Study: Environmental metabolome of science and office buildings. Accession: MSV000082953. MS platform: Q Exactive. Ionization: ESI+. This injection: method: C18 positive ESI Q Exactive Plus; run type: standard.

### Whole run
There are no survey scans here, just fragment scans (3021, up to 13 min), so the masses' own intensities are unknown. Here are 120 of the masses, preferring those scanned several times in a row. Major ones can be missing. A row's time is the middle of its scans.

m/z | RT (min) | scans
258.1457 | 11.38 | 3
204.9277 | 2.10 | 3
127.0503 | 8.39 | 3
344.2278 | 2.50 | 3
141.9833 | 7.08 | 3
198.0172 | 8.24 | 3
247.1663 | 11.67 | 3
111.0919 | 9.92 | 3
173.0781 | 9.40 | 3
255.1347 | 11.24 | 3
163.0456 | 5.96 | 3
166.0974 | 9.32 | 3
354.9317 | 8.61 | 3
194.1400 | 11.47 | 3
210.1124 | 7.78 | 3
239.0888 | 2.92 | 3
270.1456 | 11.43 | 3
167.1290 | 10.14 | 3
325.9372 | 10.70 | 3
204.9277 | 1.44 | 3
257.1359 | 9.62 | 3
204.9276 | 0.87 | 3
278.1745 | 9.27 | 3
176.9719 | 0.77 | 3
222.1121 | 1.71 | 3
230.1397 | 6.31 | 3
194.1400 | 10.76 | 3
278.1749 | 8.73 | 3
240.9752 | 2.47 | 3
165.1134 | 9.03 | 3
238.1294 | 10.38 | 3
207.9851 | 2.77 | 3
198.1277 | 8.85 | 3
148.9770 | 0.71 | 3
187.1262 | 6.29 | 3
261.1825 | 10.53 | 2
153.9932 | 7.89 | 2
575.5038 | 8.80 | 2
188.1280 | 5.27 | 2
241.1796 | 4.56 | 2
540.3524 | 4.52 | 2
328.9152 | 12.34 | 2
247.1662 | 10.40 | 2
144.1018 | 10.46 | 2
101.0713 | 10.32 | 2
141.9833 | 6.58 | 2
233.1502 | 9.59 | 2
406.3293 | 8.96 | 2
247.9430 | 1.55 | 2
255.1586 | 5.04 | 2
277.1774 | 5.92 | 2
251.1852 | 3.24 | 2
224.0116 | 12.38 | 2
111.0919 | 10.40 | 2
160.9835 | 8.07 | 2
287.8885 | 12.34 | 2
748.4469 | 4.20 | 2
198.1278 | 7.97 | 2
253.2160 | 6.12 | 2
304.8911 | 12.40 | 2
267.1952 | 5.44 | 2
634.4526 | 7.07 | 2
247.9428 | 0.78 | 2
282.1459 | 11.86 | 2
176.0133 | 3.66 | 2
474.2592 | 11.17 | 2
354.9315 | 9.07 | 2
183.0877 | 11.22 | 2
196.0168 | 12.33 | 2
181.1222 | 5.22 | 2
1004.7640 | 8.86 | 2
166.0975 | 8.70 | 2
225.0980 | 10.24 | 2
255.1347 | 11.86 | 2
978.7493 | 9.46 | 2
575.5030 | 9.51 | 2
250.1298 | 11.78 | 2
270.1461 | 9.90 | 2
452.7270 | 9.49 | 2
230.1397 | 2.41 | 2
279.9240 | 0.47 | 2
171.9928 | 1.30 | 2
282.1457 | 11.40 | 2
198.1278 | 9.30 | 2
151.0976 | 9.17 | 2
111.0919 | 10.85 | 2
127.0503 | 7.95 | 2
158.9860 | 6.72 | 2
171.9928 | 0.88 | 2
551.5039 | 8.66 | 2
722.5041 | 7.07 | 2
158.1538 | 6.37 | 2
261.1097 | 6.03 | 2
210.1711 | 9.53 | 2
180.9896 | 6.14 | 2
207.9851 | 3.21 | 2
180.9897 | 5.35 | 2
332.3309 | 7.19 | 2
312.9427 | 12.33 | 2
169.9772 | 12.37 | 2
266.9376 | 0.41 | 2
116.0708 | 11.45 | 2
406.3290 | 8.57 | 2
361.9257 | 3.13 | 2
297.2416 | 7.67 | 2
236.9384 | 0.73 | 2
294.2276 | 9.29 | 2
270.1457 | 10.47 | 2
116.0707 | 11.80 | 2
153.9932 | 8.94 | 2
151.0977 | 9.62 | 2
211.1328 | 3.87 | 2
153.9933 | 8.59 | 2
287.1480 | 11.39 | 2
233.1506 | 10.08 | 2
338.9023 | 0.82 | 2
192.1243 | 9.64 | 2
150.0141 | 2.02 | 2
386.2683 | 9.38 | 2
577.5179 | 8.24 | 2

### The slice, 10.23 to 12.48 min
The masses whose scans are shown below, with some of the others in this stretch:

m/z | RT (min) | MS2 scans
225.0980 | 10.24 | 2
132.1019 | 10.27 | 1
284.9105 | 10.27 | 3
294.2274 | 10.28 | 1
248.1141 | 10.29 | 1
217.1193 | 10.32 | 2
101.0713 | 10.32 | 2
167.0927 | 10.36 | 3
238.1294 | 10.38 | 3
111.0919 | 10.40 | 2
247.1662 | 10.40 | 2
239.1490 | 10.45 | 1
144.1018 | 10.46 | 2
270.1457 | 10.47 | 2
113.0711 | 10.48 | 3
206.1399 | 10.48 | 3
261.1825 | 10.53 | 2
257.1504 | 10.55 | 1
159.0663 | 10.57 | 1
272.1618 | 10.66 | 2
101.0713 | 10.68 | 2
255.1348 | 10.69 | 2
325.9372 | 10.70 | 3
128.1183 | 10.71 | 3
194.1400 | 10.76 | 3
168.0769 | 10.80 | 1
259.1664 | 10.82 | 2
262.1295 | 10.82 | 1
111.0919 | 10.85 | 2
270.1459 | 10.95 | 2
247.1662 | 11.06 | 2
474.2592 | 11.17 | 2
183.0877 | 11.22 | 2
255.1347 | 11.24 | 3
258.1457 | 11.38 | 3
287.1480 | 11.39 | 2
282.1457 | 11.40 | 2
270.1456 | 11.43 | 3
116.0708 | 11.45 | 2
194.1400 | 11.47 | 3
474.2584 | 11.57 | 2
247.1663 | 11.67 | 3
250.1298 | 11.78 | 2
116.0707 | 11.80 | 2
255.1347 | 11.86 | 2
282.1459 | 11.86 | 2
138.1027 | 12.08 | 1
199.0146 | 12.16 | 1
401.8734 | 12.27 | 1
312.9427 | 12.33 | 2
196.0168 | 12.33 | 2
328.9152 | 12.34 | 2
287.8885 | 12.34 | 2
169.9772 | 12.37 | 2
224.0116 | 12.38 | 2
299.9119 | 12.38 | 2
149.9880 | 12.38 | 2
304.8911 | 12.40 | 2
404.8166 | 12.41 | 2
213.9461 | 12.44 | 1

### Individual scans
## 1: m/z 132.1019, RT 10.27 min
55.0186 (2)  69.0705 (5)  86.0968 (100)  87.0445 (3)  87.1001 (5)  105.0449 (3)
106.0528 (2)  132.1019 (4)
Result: Mass differences fit CH2O2 to 86.0968. [M+H]+ of C6H13NO2; a weak lead is Leucine, CC(C)CC(N)C(=O)O or something close to it. (p = 0.52) Class: Carboxylic acids and derivatives.

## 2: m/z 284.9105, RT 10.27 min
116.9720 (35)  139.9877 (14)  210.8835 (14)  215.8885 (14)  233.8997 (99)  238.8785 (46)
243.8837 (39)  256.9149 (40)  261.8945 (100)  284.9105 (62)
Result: Likely inorganic or metal-containing ion. A better scan would help confirm this. (p = 0.78)

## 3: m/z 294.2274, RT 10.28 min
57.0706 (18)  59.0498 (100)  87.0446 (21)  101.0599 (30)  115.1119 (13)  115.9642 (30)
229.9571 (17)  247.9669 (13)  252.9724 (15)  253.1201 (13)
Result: Likely formula C14H28O5 ([M+NH4]+, ion C14H32NO5+). A better scan would help confirm this. (p = 0.89)

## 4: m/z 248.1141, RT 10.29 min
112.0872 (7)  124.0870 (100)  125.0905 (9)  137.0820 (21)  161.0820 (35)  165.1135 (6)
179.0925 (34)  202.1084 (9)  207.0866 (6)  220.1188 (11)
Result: Mass differences fit CO to 220.1188. Peaks explained: 220.1188 C10H14N5O+, 202.1084 C10H12N5+, 179.0925 C8H11N4O+, 161.0820 C8H9N4+, 137.0820 C6H9N4+, 124.0870 C6H10N3+. Tentative composition C11H14N5O2+. (p = 0.61)

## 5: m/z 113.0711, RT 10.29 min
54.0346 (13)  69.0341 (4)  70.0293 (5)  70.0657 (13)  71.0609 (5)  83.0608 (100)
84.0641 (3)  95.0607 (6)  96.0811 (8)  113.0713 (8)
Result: Mass differences fit CH2O to 83.0608, HNCO to 70.0657. Peaks explained: 83.0608 C4H7N2+, 70.0657 C4H8N+, 54.0346 C3H4N+. Likely formula C5H8N2O ([M+H]+, ion C5H9N2O+). (p = 0.76)

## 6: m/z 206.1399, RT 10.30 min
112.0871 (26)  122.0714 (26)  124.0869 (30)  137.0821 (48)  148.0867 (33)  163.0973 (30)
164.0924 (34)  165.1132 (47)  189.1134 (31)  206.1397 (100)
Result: Mass differences fit NH3 to 189.1134, C3H6 to 164.0924. Tentative composition C10H16N5+. (p = 0.68)

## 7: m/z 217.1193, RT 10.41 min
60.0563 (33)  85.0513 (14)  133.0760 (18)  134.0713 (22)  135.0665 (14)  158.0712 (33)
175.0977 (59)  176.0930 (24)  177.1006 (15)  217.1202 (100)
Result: Assigned ions: 175.0977 C9H11N4+, 158.0712 C9H8N3+. Tentative composition C10H13N6+. (p = 0.81)

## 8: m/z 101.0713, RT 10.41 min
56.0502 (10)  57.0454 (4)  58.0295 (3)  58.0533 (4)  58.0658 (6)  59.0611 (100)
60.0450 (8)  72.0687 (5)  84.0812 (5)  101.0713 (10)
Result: Mass differences fit C2H2O to 59.0611, CH3NO to 56.0502. Likely formula C4H8N2O ([M+H]+, ion C4H9N2O+). (p = 0.81)

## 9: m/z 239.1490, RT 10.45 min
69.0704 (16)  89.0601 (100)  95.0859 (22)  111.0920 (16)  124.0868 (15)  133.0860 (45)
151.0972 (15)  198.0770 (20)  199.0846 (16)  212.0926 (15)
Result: Fragments with one fitting formula: 133.0860 C6H13O3+, 124.0868 C6H10N3+, 111.0920 C6H11N2+, 89.0601 C4H9O2+. No formula scored well. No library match.

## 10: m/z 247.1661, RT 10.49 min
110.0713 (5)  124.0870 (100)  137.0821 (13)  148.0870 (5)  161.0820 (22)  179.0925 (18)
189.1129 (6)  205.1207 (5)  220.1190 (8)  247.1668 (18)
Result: Composition C12H19N6+; not identified further. (p = 0.97)

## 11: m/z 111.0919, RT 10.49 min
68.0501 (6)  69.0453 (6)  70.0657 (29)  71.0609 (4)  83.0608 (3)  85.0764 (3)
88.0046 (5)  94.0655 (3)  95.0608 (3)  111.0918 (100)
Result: Composition C6H11N2+; not identified further. (p = 1.00)

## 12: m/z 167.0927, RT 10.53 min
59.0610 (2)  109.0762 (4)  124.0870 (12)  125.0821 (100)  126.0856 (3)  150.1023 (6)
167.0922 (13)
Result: Fragment formulas: 125.0821 C5H9N4+, 124.0870 C6H10N3+. Likely formula C7H10N4O ([M+H]+, ion C7H11N4O+). (p = 0.95). Class: Organonitrogen compounds.
Structure candidates for C7H10N4O [M+H]+, most likely first: CC(=O)Nc1nc(C)nc(C)n1 (in silico) (6%); CC(=O)Nc1nnc(C)c(C)n1 (in silico) (5%); N-[6-(methylamino)pyrimidin-4-yl]acetamide, CNc1cc(NC(C)=O)ncn1 (4%); not listed (85%)

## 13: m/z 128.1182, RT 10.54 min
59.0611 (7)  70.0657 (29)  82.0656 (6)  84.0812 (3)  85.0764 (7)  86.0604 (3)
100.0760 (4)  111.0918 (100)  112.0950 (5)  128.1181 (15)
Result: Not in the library, but it fragments like 1-Methylhistamine (Cn1cnc(CCN)c1) offset by +2.0157 = +H2. (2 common, 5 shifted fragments) Formula C6H13N3, [M+H]+. The link is tentative.

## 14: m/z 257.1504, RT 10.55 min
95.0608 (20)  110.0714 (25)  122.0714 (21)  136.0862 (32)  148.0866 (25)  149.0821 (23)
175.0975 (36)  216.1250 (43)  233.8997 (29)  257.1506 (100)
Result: Composition C13H17N6+; not identified further. Another ion of the same compound would help confirm this. (p = 0.93)

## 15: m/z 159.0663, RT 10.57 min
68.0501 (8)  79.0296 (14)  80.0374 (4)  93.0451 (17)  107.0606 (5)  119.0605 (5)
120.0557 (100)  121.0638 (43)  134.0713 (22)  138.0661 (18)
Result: Tentative composition C8H7N4+. Another ion of the same compound would help confirm this. (p = 0.88)

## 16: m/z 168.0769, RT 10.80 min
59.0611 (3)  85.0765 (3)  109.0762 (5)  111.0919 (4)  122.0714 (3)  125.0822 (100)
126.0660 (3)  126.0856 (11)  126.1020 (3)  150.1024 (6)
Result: Tentative composition C7H10N3O2+. Much of the strong signal is not assigned to this ion.

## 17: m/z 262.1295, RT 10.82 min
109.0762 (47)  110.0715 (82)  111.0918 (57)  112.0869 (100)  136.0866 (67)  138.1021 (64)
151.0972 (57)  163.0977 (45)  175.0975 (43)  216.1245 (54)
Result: Mass differences fit CH2O2 to 216.1245. Tentative composition C12H16N5O2+. Another ion of the same compound would help confirm this. (p = 0.82)

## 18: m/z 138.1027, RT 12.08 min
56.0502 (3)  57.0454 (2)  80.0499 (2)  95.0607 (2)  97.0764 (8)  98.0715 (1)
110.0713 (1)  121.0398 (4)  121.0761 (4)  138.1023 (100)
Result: Fragment formulas: 121.0761 C7H9N2+, 97.0764 C5H9N2+, 56.0502 C3H6N+. Composition C7H12N3+; not identified further. (p = 1.00)

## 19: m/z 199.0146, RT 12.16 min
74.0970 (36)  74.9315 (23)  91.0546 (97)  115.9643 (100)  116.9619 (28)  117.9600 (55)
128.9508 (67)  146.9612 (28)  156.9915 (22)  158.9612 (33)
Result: Likely inorganic or metal-containing ion. (p = 0.65)

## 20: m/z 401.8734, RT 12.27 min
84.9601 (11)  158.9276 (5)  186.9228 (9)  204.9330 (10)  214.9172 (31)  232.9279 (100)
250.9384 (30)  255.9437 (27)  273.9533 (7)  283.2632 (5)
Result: Likely inorganic or metal-containing ion. (p = 0.80)

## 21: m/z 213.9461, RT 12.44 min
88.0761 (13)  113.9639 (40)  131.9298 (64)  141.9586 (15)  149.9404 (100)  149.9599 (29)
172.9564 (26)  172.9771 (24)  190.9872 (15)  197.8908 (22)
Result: Likely inorganic or metal-containing ion. (p = 0.80)

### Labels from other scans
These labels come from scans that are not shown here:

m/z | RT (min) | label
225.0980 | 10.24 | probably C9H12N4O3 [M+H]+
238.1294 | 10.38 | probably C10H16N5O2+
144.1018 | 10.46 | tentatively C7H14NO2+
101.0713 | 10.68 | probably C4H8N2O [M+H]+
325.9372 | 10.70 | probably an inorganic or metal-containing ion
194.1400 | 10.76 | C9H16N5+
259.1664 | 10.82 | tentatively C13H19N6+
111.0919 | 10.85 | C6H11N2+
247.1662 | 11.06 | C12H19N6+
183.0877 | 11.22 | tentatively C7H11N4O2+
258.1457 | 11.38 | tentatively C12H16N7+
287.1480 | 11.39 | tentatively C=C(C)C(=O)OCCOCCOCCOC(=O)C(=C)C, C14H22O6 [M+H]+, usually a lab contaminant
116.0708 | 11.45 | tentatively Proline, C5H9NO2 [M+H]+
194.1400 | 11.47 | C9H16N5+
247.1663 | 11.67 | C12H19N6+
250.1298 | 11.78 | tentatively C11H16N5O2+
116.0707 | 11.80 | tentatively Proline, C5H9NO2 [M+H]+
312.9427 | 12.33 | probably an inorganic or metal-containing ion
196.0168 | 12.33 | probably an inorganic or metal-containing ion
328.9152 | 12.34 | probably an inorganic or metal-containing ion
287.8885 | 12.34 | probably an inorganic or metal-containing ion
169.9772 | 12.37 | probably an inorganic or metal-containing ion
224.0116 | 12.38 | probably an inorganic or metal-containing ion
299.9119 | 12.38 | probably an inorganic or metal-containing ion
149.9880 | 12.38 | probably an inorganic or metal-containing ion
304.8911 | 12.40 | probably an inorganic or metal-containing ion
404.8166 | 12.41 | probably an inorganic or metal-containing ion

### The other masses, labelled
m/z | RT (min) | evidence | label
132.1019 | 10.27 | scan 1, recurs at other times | tentatively Leucine or an isomer, C6H13NO2 [M+H]+ (perhaps background, or a peak's tail)
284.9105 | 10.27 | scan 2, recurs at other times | probably an inorganic or metal-containing ion (perhaps background, or a peak's tail)
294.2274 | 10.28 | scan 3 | probably C14H28O5 [M+NH4]+
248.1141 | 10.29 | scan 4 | tentatively C11H14N5O2+
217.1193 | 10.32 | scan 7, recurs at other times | tentatively C10H13N6+ (perhaps background, or a peak's tail)
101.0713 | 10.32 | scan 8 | probably C4H8N2O [M+H]+
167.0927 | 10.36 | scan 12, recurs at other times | probably C7H10N4O [M+H]+ (perhaps background, or a peak's tail)
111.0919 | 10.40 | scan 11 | C6H11N2+
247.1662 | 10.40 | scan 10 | C12H19N6+
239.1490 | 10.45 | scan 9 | unknown
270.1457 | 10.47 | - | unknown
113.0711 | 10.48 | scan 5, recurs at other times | probably C5H8N2O [M+H]+ (perhaps background, or a peak's tail)
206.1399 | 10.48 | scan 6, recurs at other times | tentatively C10H16N5+ (perhaps background, or a peak's tail)
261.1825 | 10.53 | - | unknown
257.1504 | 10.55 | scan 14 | probably C13H17N6+
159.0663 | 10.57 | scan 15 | tentatively C8H7N4+
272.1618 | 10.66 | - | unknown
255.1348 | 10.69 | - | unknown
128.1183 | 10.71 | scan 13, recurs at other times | probably C6H13N3 [M+H]+ (perhaps background, or a peak's tail)
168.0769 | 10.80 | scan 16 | tentatively C7H10N3O2+ (the spectrum may be mixed)
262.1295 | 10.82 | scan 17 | tentatively C12H16N5O2+
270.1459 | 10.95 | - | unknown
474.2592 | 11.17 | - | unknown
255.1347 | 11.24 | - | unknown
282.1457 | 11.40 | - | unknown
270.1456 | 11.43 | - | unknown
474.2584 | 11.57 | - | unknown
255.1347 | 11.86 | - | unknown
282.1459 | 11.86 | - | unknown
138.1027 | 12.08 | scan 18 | C7H12N3+
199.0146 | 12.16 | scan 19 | probably an inorganic or metal-containing ion
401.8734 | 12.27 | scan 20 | probably an inorganic or metal-containing ion
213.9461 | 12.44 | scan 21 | probably an inorganic or metal-containing ion